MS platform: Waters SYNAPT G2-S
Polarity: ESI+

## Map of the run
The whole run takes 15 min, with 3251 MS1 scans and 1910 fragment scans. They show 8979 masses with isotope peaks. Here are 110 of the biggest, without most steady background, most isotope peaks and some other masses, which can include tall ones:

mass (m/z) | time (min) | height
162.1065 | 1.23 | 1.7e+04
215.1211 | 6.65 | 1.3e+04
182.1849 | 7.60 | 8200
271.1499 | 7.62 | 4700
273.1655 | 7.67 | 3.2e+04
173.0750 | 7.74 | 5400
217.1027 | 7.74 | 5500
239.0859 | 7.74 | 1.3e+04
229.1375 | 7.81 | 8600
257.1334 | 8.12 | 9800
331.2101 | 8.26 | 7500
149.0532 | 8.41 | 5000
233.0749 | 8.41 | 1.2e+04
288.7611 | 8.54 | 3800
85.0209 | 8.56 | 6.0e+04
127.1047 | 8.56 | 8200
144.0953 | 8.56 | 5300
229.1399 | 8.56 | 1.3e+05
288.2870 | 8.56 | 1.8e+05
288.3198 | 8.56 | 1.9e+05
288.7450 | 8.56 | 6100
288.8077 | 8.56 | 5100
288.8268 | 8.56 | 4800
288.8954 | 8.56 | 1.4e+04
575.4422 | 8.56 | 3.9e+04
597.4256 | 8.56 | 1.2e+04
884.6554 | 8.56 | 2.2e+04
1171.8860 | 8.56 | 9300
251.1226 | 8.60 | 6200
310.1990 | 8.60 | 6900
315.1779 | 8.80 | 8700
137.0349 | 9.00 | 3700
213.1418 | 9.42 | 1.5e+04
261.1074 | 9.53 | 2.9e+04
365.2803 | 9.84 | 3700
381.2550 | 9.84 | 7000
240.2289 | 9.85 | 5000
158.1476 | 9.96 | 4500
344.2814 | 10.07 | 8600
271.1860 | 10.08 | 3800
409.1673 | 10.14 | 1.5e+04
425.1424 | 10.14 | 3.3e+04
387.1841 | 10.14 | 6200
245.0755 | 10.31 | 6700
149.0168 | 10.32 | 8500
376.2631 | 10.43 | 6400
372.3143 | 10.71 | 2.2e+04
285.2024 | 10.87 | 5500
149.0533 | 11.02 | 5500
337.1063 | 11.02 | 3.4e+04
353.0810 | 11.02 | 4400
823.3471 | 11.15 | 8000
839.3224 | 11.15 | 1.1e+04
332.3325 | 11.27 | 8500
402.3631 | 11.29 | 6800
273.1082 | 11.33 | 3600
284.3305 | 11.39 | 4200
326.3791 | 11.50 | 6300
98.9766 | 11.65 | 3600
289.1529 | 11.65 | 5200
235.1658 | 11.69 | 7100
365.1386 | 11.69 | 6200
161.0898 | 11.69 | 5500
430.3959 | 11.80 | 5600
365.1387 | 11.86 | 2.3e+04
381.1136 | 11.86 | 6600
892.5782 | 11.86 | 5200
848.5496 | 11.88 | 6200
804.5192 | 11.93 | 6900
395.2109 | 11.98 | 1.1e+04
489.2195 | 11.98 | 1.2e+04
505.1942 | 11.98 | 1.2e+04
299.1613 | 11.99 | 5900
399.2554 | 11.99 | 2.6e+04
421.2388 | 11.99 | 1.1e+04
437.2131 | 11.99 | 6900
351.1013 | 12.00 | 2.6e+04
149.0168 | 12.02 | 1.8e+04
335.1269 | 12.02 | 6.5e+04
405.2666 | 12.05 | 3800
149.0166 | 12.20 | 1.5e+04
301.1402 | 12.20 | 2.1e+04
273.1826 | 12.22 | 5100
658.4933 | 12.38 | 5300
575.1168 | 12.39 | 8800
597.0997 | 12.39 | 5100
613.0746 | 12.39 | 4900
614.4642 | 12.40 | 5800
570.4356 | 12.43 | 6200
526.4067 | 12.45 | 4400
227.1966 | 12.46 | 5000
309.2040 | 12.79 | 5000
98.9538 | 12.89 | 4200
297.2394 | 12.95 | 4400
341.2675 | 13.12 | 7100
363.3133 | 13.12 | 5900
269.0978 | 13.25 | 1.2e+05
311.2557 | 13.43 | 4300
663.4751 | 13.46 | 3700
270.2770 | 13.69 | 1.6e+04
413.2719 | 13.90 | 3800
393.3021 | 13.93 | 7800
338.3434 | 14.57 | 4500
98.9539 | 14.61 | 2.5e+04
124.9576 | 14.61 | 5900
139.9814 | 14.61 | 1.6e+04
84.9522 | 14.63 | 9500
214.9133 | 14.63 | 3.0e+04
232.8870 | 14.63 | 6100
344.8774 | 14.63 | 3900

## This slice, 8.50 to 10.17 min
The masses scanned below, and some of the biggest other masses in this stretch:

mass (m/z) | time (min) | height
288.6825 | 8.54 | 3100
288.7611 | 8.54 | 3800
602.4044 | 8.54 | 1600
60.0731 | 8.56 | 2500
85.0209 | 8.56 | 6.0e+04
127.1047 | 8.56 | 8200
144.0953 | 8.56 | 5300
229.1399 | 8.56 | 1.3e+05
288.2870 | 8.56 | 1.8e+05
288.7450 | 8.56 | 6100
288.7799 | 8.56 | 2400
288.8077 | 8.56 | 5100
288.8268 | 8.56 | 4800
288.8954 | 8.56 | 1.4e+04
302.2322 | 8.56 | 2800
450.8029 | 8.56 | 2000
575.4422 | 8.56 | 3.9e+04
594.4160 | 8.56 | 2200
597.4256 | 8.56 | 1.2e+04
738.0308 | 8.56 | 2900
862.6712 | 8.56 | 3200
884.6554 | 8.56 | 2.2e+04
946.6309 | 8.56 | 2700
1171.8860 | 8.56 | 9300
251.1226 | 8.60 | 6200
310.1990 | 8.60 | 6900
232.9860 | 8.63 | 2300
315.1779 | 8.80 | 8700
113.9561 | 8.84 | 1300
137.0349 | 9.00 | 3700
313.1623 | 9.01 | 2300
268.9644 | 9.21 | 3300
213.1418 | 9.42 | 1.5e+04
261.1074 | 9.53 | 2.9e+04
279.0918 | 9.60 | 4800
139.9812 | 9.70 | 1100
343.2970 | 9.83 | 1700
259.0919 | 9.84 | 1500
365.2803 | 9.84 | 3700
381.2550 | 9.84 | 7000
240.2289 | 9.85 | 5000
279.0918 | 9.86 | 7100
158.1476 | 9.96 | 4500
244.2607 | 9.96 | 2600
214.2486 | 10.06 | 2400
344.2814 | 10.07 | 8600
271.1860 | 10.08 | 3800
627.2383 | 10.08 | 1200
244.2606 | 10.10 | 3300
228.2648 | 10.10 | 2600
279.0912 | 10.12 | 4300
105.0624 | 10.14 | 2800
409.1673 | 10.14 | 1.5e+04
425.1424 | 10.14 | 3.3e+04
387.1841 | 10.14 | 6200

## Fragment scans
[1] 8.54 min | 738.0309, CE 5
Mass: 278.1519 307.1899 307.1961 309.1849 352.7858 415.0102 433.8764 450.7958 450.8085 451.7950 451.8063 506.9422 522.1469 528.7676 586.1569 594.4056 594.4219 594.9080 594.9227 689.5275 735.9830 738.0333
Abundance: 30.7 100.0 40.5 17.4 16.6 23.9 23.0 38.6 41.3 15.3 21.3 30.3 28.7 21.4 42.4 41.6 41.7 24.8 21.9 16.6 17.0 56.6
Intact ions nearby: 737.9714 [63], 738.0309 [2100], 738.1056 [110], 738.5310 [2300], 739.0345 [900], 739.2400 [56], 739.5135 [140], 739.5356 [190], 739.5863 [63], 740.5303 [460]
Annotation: Likely multiply charged ion. This ion alone may not settle the call. The spectrum may be mixed.

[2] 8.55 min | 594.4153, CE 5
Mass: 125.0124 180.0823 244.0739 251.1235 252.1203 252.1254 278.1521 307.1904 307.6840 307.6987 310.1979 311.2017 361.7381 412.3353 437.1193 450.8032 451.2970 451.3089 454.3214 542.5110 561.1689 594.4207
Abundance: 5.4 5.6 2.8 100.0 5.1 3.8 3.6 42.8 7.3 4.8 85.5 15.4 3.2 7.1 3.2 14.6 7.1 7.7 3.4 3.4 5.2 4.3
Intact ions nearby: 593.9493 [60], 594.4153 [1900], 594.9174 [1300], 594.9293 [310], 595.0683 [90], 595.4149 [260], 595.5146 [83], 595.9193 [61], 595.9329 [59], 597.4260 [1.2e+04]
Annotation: Likely multiply charged ion. This ion alone may not settle the call. The spectrum may be mixed.

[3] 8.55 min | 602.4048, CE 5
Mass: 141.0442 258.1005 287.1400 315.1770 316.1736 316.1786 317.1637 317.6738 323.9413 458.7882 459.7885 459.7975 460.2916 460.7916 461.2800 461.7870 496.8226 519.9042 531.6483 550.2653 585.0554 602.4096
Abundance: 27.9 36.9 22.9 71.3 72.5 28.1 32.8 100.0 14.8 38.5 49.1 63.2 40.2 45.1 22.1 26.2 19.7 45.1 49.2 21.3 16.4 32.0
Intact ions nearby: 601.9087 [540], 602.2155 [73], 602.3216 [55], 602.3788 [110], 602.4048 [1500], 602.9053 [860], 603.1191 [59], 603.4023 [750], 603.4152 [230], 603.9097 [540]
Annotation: Likely multiply charged ion. This ion alone may not settle the call. The spectrum may be mixed.

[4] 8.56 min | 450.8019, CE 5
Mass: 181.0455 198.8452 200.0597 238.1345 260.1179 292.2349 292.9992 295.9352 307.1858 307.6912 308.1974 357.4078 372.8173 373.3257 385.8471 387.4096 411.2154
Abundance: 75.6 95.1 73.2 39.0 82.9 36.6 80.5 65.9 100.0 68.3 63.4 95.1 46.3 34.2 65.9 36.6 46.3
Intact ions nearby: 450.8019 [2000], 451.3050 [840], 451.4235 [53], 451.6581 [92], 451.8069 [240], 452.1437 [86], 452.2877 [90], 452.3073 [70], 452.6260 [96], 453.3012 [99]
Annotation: Likely multiply charged ion. This ion alone may not settle the call.

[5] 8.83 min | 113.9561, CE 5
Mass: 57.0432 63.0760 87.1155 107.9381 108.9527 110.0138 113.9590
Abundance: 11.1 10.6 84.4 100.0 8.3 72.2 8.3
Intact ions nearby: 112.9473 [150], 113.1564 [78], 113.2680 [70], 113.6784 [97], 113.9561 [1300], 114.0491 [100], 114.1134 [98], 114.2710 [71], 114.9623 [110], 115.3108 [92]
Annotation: Unknown.

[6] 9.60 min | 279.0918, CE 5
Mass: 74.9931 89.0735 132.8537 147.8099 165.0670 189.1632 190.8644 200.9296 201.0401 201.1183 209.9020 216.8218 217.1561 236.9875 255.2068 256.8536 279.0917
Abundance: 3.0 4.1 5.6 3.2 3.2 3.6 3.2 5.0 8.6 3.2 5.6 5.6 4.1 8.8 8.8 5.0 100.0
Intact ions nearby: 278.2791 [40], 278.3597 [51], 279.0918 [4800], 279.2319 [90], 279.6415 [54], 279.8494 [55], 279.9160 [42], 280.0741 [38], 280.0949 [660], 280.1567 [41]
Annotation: Ion formula C18H16OP+; adduct and structure open. A better scan would help confirm this.

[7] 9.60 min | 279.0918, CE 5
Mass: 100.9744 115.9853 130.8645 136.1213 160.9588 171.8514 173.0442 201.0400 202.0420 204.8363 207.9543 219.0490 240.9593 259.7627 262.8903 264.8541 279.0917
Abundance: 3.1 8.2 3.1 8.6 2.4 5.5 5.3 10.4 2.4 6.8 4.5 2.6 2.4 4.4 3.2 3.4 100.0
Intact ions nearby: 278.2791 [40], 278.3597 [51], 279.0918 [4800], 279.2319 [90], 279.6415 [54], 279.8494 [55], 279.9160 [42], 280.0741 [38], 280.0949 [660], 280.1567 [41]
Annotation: Ion formula C18H16OP+; adduct and structure open. A better scan would help confirm this.

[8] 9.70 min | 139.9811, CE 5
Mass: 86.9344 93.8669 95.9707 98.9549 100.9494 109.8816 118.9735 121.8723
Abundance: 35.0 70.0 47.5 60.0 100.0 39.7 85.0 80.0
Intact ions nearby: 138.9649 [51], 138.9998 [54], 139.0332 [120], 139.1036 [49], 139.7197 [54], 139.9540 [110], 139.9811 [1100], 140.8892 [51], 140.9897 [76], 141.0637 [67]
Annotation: Likely inorganic or metal-containing ion. A better scan would help confirm this.

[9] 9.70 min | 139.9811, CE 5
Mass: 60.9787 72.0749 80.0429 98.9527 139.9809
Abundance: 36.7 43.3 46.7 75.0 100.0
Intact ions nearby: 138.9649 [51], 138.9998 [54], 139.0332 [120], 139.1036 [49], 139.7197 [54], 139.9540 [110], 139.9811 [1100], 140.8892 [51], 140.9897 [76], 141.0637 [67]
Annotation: Likely inorganic or metal-containing ion. A better scan would help confirm this.

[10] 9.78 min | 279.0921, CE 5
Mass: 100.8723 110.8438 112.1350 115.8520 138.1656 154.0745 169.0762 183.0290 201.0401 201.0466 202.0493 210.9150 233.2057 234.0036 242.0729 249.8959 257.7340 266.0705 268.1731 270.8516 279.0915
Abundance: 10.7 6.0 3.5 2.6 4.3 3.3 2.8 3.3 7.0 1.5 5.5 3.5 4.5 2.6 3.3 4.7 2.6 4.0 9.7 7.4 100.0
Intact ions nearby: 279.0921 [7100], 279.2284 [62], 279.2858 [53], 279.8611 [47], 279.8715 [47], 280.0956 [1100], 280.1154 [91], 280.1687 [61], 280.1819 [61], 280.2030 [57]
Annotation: Losses from the precursor: C6H6 to 201.0466. Ion formula C18H16OP+; adduct and structure open. A better scan would help confirm this.

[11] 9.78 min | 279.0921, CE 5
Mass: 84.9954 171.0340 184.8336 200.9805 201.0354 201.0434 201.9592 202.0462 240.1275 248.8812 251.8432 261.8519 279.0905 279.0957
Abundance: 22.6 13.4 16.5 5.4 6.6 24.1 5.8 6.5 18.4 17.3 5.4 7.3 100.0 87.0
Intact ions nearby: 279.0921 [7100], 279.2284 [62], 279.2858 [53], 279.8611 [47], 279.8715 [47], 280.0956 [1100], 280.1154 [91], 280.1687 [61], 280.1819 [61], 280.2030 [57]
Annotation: Losses from the precursor: C6H6 to 201.0434. [M+H]+ of C18H15OP; best candidate, uncertain: Triphenylphosphine oxide, O=P(c1ccccc1)(c1ccccc1)c1ccccc1.

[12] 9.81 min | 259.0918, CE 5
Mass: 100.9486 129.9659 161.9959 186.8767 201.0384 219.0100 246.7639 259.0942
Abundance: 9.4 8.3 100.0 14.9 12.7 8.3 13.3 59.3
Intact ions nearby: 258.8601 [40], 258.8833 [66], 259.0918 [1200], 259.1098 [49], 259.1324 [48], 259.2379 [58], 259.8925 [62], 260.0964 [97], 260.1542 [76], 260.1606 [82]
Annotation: Formula candidates: C10H15N2O6+ 0.16.

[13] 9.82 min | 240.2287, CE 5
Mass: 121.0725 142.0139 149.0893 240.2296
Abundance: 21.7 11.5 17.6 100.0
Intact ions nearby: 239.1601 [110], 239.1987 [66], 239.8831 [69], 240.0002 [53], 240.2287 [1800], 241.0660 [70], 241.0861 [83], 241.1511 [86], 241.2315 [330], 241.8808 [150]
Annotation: Tentative composition C15H30NO+. May be an in-source fragment.

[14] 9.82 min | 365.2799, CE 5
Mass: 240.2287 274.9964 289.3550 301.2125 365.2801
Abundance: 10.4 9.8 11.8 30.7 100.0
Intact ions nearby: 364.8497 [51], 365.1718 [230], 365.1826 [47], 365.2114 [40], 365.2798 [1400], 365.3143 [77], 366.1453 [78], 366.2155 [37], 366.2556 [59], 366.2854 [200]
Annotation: [M+Na]+ of C19H38N2O3: Lauramidopropyl betaine, CCCCCCCCCCCC(=O)NCCC[N+](C)(C)CC(=O)[O-], or an isomer much like it. Likely class: Carboxylic acids and derivatives. This ion alone may not settle the call.

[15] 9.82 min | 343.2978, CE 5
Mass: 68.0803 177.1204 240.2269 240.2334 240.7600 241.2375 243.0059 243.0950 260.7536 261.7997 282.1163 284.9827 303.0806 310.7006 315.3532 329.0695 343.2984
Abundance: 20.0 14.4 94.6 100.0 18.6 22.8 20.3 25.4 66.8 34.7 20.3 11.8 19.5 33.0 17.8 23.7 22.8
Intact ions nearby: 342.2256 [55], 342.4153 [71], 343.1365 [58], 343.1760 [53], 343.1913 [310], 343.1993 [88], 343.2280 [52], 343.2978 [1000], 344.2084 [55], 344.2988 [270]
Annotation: Elutes with scan 14, and together they fit one molecule, C19H38N2O3, as [M+Na]+ there and [M+H]+ here. So this ion is probably C19H39N2O3+.

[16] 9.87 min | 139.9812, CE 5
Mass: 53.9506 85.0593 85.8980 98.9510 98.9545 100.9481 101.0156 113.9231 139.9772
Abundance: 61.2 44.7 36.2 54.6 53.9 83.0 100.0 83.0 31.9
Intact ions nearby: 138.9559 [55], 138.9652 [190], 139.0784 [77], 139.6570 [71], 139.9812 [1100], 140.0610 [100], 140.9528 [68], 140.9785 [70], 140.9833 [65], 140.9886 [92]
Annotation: Likely inorganic or metal-containing ion. A better scan would help confirm this.

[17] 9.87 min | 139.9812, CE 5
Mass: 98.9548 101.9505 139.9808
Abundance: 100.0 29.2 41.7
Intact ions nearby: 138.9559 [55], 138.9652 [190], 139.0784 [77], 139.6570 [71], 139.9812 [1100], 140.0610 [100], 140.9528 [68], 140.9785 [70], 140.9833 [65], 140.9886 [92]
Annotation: Likely inorganic or metal-containing ion. A better scan would help confirm this.

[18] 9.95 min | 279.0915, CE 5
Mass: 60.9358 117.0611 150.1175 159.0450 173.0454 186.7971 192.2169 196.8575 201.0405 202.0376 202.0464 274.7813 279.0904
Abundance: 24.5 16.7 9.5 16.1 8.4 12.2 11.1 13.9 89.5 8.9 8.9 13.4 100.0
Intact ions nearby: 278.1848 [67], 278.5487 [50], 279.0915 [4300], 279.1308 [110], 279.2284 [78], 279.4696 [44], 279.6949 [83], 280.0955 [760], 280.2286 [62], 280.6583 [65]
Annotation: Ion formula C18H16OP+; adduct and structure open.

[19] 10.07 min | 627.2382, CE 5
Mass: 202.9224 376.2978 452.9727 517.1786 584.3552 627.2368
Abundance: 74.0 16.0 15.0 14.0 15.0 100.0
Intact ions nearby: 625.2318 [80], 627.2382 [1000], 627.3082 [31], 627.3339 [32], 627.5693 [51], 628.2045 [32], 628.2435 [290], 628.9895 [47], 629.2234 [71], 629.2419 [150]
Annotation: Formula candidates: C26H44O15P+ 0.36.

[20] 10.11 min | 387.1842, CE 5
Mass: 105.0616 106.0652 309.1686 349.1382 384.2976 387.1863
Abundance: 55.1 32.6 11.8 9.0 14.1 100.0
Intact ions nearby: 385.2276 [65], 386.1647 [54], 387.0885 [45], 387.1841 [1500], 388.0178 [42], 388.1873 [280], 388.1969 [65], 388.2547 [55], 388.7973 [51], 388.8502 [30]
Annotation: Formula candidates: C20H27N4O2S+ 0.10.

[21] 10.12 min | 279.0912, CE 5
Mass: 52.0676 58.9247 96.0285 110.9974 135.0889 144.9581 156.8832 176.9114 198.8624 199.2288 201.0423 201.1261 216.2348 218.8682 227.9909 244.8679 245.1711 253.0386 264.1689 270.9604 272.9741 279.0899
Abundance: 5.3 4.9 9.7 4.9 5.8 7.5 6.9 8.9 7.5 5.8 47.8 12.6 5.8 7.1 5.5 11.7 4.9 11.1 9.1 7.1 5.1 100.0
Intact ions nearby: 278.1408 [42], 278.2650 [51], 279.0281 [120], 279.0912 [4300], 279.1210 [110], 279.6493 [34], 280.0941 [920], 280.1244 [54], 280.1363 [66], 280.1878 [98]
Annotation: Losses from the precursor: C6H6 to 201.0423. Tentative composition C18H16OP+.

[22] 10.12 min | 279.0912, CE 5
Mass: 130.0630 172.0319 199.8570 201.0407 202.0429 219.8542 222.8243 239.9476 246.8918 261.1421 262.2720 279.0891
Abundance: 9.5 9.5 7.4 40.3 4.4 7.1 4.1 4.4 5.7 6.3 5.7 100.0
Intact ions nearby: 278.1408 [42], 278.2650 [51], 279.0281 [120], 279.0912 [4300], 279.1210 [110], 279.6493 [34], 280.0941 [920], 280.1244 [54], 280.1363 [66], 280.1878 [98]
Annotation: Ion formula C18H16OP+; adduct and structure open. A better scan would help confirm this.

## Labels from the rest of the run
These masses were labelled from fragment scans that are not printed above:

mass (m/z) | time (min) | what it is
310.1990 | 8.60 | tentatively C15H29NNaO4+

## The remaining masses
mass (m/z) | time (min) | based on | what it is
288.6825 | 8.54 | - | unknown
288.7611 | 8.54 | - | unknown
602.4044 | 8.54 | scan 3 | probably a multiply charged ion
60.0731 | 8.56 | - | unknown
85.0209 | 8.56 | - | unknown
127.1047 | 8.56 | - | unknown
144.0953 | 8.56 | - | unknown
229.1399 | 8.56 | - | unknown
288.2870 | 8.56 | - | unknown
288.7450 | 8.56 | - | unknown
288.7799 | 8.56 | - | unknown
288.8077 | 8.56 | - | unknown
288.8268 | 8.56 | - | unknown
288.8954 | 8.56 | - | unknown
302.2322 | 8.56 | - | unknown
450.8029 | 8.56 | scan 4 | probably a multiply charged ion
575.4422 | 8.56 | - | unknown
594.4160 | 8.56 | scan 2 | probably a multiply charged ion
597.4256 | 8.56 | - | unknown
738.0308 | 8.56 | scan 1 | probably a multiply charged ion
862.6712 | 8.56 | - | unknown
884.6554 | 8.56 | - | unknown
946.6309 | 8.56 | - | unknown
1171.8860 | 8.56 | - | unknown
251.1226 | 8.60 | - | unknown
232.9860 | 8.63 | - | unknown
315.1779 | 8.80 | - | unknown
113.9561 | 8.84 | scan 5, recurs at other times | unknown (perhaps background, or a peak's tail)
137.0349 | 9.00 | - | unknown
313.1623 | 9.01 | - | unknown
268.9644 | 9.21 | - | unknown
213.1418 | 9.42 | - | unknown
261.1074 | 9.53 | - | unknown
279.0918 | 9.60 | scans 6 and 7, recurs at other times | probably C18H16OP+ (perhaps background, or a peak's tail)
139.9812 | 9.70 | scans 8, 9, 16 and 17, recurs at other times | probably an inorganic or metal-containing ion (perhaps background, or a peak's tail)
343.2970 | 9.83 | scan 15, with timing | probably [M+H]+ of the molecule that gives 365.2803 (likely Lauramidopropyl betaine or an isomer), usually a lab contaminant
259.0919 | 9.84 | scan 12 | unknown
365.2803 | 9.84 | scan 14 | likely Lauramidopropyl betaine or an isomer, C19H38N2O3 [M+Na]+, usually a lab contaminant
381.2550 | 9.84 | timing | probably [M+K]+ of the molecule that gives 365.2803 (likely Lauramidopropyl betaine or an isomer), usually a lab contaminant
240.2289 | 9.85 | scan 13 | tentatively C15H30NO+
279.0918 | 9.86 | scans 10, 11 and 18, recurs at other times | tentatively Triphenylphosphine oxide, C18H15OP [M+H]+, usually a lab contaminant (perhaps background, or a peak's tail)
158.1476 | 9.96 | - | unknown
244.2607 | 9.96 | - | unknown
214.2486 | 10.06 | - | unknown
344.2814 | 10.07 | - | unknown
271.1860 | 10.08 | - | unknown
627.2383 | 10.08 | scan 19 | unknown
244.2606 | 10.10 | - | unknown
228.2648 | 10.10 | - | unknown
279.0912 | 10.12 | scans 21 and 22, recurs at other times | tentatively C18H16OP+ (perhaps background, or a peak's tail)
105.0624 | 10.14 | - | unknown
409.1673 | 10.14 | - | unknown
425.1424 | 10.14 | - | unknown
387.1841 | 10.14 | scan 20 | unknown

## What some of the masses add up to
- At 9.84 min, 3 masses probably come from one molecule, likely Lauramidopropyl betaine or an isomer (C19H38N2O3), usually a lab contaminant: 365.2803 [M+Na]+, 343.2970 [M+H]+ and 381.2550 [M+K]+.